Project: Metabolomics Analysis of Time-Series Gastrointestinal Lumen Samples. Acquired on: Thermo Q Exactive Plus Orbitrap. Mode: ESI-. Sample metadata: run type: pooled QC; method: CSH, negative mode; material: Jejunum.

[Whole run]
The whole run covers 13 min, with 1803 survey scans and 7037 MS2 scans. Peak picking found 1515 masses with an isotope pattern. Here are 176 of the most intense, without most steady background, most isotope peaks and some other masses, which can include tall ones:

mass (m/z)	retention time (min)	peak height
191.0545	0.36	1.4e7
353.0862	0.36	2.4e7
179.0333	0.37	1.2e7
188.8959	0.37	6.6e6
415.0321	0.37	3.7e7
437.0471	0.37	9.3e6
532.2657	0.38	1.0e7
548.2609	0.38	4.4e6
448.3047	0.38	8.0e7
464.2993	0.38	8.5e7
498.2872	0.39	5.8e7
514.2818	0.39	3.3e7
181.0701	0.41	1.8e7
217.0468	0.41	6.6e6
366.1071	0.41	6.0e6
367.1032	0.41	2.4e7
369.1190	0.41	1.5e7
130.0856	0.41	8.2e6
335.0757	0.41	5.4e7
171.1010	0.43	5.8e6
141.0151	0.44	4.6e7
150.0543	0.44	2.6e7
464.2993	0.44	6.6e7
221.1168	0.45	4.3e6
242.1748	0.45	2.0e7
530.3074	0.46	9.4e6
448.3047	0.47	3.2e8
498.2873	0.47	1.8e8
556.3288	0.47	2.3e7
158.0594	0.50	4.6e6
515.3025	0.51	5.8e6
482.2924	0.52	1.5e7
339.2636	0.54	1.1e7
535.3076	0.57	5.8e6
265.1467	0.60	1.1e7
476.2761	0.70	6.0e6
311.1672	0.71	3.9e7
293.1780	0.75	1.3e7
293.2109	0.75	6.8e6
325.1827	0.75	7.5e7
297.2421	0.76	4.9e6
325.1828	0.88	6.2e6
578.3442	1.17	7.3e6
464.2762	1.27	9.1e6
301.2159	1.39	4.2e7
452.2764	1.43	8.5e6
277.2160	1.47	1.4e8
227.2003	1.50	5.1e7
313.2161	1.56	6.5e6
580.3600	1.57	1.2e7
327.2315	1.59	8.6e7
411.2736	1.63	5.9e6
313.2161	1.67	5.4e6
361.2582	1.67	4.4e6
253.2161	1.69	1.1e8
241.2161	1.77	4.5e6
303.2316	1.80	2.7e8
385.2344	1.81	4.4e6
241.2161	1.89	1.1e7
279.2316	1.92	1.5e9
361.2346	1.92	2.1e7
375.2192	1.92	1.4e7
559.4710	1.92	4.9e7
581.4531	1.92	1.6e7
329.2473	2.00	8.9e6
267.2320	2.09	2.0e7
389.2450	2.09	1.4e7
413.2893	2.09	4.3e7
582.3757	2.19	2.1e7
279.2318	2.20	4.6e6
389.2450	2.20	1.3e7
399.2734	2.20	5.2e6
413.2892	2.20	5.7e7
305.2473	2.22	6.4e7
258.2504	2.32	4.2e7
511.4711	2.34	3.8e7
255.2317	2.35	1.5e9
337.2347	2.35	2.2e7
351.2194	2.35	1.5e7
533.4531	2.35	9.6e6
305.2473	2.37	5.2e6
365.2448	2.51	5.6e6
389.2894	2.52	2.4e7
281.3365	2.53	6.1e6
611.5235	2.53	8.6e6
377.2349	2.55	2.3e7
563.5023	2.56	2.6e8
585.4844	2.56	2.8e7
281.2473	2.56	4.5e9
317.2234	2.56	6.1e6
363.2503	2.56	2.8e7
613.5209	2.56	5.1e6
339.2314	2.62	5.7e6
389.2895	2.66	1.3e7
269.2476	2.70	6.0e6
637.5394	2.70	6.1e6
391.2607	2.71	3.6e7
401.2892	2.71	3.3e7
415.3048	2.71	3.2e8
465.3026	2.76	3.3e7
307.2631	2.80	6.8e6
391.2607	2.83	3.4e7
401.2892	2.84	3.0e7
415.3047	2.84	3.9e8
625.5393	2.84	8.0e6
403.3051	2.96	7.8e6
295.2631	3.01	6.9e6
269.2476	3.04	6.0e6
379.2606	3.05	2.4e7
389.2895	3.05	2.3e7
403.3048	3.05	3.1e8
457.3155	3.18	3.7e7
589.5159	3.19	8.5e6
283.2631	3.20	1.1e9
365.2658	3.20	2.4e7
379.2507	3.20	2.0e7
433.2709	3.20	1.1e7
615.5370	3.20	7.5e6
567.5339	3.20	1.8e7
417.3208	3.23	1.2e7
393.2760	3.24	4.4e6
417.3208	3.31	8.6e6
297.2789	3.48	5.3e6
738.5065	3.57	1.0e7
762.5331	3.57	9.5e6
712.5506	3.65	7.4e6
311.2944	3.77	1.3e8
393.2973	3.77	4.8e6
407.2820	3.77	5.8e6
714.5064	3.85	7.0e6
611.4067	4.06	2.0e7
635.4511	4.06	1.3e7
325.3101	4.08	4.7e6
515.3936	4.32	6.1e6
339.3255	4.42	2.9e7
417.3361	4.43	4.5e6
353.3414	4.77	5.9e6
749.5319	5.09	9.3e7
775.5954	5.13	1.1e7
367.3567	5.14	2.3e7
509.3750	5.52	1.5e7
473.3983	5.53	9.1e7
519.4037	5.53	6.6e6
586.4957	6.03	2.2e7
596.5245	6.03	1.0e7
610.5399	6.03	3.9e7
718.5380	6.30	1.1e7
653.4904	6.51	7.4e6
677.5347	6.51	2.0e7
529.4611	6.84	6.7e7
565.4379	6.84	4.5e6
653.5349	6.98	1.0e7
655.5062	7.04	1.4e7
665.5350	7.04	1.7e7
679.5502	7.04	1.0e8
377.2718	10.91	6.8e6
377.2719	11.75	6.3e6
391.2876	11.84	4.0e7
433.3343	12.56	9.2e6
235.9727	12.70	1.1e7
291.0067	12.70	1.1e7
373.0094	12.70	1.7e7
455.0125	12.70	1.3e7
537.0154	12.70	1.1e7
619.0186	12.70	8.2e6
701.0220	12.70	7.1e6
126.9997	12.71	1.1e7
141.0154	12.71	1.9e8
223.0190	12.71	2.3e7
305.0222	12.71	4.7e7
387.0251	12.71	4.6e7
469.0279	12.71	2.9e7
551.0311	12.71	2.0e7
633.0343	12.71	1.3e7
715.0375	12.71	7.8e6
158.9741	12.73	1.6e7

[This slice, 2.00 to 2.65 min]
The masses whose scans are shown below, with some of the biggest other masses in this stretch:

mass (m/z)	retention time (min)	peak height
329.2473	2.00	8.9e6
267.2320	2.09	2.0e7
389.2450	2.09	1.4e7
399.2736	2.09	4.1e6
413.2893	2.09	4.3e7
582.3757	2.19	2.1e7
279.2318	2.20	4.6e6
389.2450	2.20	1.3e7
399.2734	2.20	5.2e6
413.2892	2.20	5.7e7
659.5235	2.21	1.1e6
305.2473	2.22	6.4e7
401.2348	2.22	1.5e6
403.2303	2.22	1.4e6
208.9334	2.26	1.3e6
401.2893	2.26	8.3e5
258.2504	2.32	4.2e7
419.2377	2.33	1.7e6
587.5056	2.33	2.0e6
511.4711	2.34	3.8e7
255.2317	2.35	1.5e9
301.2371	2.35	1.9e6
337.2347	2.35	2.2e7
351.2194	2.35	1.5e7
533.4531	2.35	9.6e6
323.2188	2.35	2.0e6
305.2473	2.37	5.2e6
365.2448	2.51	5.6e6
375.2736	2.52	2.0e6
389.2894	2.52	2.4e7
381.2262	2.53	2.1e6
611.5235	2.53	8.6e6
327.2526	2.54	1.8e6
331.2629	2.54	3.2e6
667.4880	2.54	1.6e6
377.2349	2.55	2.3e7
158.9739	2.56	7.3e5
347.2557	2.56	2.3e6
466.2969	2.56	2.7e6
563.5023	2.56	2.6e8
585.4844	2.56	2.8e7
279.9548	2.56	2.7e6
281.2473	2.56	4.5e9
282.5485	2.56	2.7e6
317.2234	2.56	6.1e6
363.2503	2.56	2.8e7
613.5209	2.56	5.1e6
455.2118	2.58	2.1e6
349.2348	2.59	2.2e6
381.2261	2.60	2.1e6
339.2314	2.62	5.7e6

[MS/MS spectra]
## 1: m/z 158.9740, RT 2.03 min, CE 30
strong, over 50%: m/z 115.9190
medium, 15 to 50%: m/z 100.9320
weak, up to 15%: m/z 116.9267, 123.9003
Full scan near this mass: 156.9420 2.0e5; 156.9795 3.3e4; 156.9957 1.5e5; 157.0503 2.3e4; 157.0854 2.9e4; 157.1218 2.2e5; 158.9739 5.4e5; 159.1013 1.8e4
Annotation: Likely inorganic or metal-containing ion. Estimated probability 0.80.

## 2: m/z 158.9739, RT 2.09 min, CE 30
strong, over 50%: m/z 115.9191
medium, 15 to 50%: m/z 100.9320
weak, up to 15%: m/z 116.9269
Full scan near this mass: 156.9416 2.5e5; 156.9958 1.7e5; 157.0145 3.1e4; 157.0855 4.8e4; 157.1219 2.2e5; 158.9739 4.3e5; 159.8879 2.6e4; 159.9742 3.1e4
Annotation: Likely inorganic or metal-containing ion. Estimated probability 0.80.

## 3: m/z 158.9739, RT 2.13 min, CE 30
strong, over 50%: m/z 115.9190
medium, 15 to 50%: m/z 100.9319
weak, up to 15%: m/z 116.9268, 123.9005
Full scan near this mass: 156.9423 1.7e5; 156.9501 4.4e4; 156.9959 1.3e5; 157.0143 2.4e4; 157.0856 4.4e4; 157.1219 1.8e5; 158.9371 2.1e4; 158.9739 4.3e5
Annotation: Likely inorganic or metal-containing ion. Estimated probability 0.80.

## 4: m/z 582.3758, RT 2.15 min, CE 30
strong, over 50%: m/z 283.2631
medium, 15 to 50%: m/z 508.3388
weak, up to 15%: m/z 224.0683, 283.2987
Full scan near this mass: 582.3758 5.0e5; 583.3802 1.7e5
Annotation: Likely the lipid LPC 18:0 (C26H54NO7P, [M+CH3COO]-). Estimated probability 0.76.
Annotated peaks:
- 224.0683 C7H15NO5P-
- 283.2631 C18H35O2-
- 508.3388 C25H51NO7P-

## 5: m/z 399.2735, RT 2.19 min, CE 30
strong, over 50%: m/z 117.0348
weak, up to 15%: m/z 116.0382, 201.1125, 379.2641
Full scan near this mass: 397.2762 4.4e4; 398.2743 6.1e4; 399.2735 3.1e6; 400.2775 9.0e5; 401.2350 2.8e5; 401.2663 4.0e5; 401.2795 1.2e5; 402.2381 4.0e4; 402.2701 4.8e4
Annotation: A weak lead: MG 18:2, C21H38O4, [M+HCOO]-. A better scan would help confirm this. Estimated probability 0.55.
Annotated peaks:
- 117.0348 C8H5O-
- 201.1125 C10H17O4-

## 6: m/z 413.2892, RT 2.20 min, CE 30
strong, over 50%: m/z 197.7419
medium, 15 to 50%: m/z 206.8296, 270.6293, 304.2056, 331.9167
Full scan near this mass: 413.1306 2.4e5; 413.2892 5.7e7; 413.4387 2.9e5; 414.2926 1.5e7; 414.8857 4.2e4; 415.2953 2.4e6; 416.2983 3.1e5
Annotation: Comes out with scan 5, and the two masses fit one molecule, C21H38O4, as [M+HCOO]- there and [M+CH3COO]- here. That would make the ion C23H41O6-.

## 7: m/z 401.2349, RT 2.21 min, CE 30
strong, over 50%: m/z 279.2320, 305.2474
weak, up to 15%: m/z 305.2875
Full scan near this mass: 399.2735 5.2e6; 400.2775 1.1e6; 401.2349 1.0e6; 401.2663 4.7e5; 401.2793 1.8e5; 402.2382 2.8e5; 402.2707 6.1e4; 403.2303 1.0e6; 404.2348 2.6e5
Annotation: Ranked ion formulas (unconfirmed): C21H37O5S-, score 0.15. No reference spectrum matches.

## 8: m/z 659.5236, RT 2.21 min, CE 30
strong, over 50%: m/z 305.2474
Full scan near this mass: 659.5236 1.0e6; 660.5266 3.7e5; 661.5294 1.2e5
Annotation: Best ion formula, uncertain: C41H71O6-.
Annotated peaks:
- 305.2474 C20H33O2-

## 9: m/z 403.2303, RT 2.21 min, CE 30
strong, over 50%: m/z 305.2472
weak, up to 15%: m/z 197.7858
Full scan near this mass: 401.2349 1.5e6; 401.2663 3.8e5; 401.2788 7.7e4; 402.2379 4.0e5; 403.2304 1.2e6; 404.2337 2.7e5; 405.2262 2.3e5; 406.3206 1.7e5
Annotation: Ranked ion formulas (unconfirmed): C24H35O3S-, score 0.83. The first would be C24H36O3S as [M-H]-. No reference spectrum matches.

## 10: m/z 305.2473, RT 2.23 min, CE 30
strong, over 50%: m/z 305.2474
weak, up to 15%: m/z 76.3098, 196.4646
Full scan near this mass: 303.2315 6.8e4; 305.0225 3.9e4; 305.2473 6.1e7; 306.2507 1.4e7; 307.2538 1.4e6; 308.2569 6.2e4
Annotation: Ion formula C20H33O2-; adduct and structure open. A better scan would help confirm this.

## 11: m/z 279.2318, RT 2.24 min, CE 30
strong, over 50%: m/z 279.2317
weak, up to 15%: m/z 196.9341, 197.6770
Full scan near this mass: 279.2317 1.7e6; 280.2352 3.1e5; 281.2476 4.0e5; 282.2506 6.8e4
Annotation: Best ion formula, uncertain: C18H31O2-. A better scan would help confirm this.

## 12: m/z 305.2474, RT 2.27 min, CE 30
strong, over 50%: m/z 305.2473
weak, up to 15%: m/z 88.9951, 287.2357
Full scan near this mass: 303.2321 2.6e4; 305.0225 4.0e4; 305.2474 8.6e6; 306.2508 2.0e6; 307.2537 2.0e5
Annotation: Likely formula C20H34O2 ([M-H]-, ion C20H33O2-). A better scan would help confirm this. Estimated probability 0.71.
Annotated peaks:
- 287.2357 C20H31O-
- 305.2473 C20H33O2- precursor

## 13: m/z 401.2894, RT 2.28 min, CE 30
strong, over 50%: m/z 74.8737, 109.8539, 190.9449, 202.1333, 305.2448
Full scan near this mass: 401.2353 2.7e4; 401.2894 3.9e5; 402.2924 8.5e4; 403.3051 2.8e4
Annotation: Best ion formula, uncertain: C22H41O6-. Some main peaks are unassigned, so the spectrum may be mixed.

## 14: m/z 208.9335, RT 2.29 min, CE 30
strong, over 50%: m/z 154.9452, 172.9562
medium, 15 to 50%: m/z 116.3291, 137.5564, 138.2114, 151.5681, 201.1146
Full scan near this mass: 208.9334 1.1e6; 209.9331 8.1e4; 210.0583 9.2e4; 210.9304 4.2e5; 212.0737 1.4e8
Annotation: Ion formula C7H4Cl3O-; adduct and structure open. A better scan would help confirm this. Estimated probability 0.95.
Annotated peaks:
- 172.9562 C7H3Cl2O-

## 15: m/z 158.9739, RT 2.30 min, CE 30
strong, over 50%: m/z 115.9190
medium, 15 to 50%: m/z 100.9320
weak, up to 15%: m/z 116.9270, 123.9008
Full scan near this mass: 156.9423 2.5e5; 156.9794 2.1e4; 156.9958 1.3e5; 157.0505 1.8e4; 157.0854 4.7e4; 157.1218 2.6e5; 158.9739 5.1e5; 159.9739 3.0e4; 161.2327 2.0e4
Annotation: Likely inorganic or metal-containing ion. Estimated probability 0.80.

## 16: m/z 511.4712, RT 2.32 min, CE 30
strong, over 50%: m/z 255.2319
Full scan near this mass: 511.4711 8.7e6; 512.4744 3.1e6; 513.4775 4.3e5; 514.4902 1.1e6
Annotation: Ion formula C32H63O4-; adduct and structure open. A better scan would help confirm this. Estimated probability 0.95.
Annotated peaks:
- 255.2319 C16H31O2-

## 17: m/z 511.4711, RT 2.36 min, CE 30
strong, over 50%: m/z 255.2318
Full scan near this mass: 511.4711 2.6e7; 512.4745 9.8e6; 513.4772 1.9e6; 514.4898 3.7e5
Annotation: Ion formula C32H63O4-; adduct and structure open. Estimated probability 0.97.
Annotated peaks:
- 255.2318 C16H31O2-

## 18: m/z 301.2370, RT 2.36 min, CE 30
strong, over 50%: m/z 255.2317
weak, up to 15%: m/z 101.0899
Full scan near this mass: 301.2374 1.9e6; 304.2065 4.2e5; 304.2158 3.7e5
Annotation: Ion formula C17H33O4-; adduct and structure open. Estimated probability 1.00.
Annotated peaks:
- 255.2317 C16H31O2-

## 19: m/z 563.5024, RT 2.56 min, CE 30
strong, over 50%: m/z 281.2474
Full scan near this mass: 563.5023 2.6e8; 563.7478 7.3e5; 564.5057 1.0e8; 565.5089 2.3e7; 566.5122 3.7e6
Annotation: Ion formula C36H67O4-; adduct and structure open. This ion alone may not settle the call. Estimated probability 0.98.
Annotated peaks:
- 281.2474 C18H33O2-

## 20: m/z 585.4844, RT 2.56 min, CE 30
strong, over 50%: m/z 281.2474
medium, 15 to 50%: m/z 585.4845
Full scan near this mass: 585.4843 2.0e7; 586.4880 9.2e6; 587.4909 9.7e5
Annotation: Ion formula C36H66NaO4-; adduct and structure open. This ion alone may not settle the call. Estimated probability 0.97.
Annotated peaks:
- 281.2474 C18H33O2-
- 585.4845 C36H66NaO4- precursor

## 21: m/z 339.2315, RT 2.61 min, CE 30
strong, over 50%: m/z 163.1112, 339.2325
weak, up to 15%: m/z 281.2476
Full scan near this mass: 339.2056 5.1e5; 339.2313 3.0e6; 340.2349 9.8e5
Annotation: Likely formula C23H32O2 ([M-H]-, ion C23H31O2-). Estimated probability 0.95.
Annotated peaks:
- 163.1112 C11H15O-
- 339.2325 C23H31O2- precursor
Structure candidates for C23H32O2 [M-H]-, most likely first:
- 2,2`-Methylenebis(6-tert-butyl-p-cresol), Cc1cc(Cc2cc(C)cc(C(C)(C)C)c2O)c(O)c(C(C)(C)C)c1, p=0.44
- Cc1ccc(Cc2ccc(C)c(C(C)(C)C)c2O)c(O)c1C(C)(C)C, p=0.06
- Cc1cc(O)c(C(C)(C)C)cc1Cc1cc(C(C)(C)C)c(O)cc1C, p=0.04
- not listed, p=0.46

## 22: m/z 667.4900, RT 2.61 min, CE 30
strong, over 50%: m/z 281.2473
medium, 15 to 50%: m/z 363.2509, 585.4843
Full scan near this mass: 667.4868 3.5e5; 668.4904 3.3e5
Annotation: Ranked ion formulas (unconfirmed): C42H67O6-, score 0.10. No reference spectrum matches.

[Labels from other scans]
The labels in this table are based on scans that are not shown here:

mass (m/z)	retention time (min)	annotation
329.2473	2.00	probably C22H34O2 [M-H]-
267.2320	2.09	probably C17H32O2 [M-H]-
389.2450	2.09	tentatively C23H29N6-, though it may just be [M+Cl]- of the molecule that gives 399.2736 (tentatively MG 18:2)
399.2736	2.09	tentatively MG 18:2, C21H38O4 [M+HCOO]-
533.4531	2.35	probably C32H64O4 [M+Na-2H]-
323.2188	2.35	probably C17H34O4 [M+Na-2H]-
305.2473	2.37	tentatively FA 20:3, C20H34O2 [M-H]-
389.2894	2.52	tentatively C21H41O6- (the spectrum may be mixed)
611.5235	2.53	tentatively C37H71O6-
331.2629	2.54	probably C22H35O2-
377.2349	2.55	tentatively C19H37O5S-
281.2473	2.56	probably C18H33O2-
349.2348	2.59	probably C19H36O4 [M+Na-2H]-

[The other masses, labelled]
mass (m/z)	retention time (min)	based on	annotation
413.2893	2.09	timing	probably [M+CH3COO]- of the molecule that gives 399.2736 (tentatively MG 18:2)
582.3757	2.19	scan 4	likely LPC 18:0, C26H54NO7P [M+CH3COO]-
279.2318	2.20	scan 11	tentatively C18H31O2-
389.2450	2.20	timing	probably [M+Cl]- of the molecule that gives 399.2734 (tentatively MG 18:2)
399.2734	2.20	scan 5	tentatively MG 18:2, C21H38O4 [M+HCOO]-
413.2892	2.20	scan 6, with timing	probably [M+CH3COO]- of the molecule that gives 399.2734 (tentatively MG 18:2)
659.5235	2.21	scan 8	tentatively C41H71O6-
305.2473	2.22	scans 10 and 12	probably C20H34O2 [M-H]-
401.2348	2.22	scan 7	unassigned
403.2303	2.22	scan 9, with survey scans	probably an isotope peak of 401.2348
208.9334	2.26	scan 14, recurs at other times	probably C7H4Cl3O- (perhaps background, or a peak's tail)
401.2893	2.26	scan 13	tentatively C22H41O6- (the spectrum may be mixed)
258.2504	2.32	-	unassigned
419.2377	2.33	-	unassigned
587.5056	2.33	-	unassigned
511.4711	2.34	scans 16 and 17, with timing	probably [M-H]- of the molecule that gives 533.4531 (C32H64O4)
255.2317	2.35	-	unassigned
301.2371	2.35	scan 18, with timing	probably [M-H]- of the molecule that gives 323.2188 (C17H34O4)
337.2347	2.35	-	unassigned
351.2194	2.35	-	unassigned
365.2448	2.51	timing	probably [M+Cl]- of the molecule that gives 389.2894 (tentatively C19H38O4)
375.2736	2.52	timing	probably [M+HCOO]- of the molecule that gives 389.2894 (tentatively C19H38O4)
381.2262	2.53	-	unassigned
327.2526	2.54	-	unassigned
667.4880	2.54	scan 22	unassigned
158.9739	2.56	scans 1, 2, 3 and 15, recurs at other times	probably an inorganic or metal-containing ion (perhaps background, or a peak's tail)
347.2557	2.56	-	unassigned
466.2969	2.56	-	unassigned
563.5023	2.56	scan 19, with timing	probably [2M-H]- of the molecule that gives 281.2473 (C18H34O2)
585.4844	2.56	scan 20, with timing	probably [2M+Na-2H]- of the molecule that gives 281.2473 (C18H34O2)
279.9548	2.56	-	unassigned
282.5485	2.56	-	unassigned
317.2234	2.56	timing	probably [M+Cl]- of the molecule that gives 281.2473 (C18H34O2)
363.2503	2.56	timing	probably [M-H+CH3COONa]- of the molecule that gives 281.2473 (C18H34O2)
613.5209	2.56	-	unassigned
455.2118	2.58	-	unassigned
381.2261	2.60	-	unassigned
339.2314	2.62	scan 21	probably C23H32O2 [M-H]-

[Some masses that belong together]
- At 2.09 min, 2 masses probably come from one molecule, tentatively MG 18:2 (C21H38O4): 399.2736 [M+HCOO]- and 413.2893 [M+CH3COO]-.
- At 2.20 min, 3 masses probably come from one molecule, tentatively MG 18:2 (C21H38O4): 399.2734 [M+HCOO]-, 413.2892 [M+CH3COO]- and 389.2450 [M+Cl]-.
- At 2.35 min, 2 masses probably come from one molecule, C32H64O4: 533.4531 [M+Na-2H]- and 511.4711 [M-H]-.
- At 2.35 min, 2 masses probably come from one molecule, C17H34O4: 323.2188 [M+Na-2H]- and 301.2371 [M-H]-.
- At 2.52 min, 3 masses probably come from one molecule, C19H38O4: 389.2894 [M+CH3COO]-, 375.2736 [M+HCOO]- and 365.2448 [M+Cl]-.
- At 2.56 min, 5 masses probably come from one molecule, C18H34O2: 281.2473 [M-H]-, 317.2234 [M+Cl]-, 363.2503 [M-H+CH3COONa]-, 563.5023 [2M-H]- and 585.4844 [2M+Na-2H]-.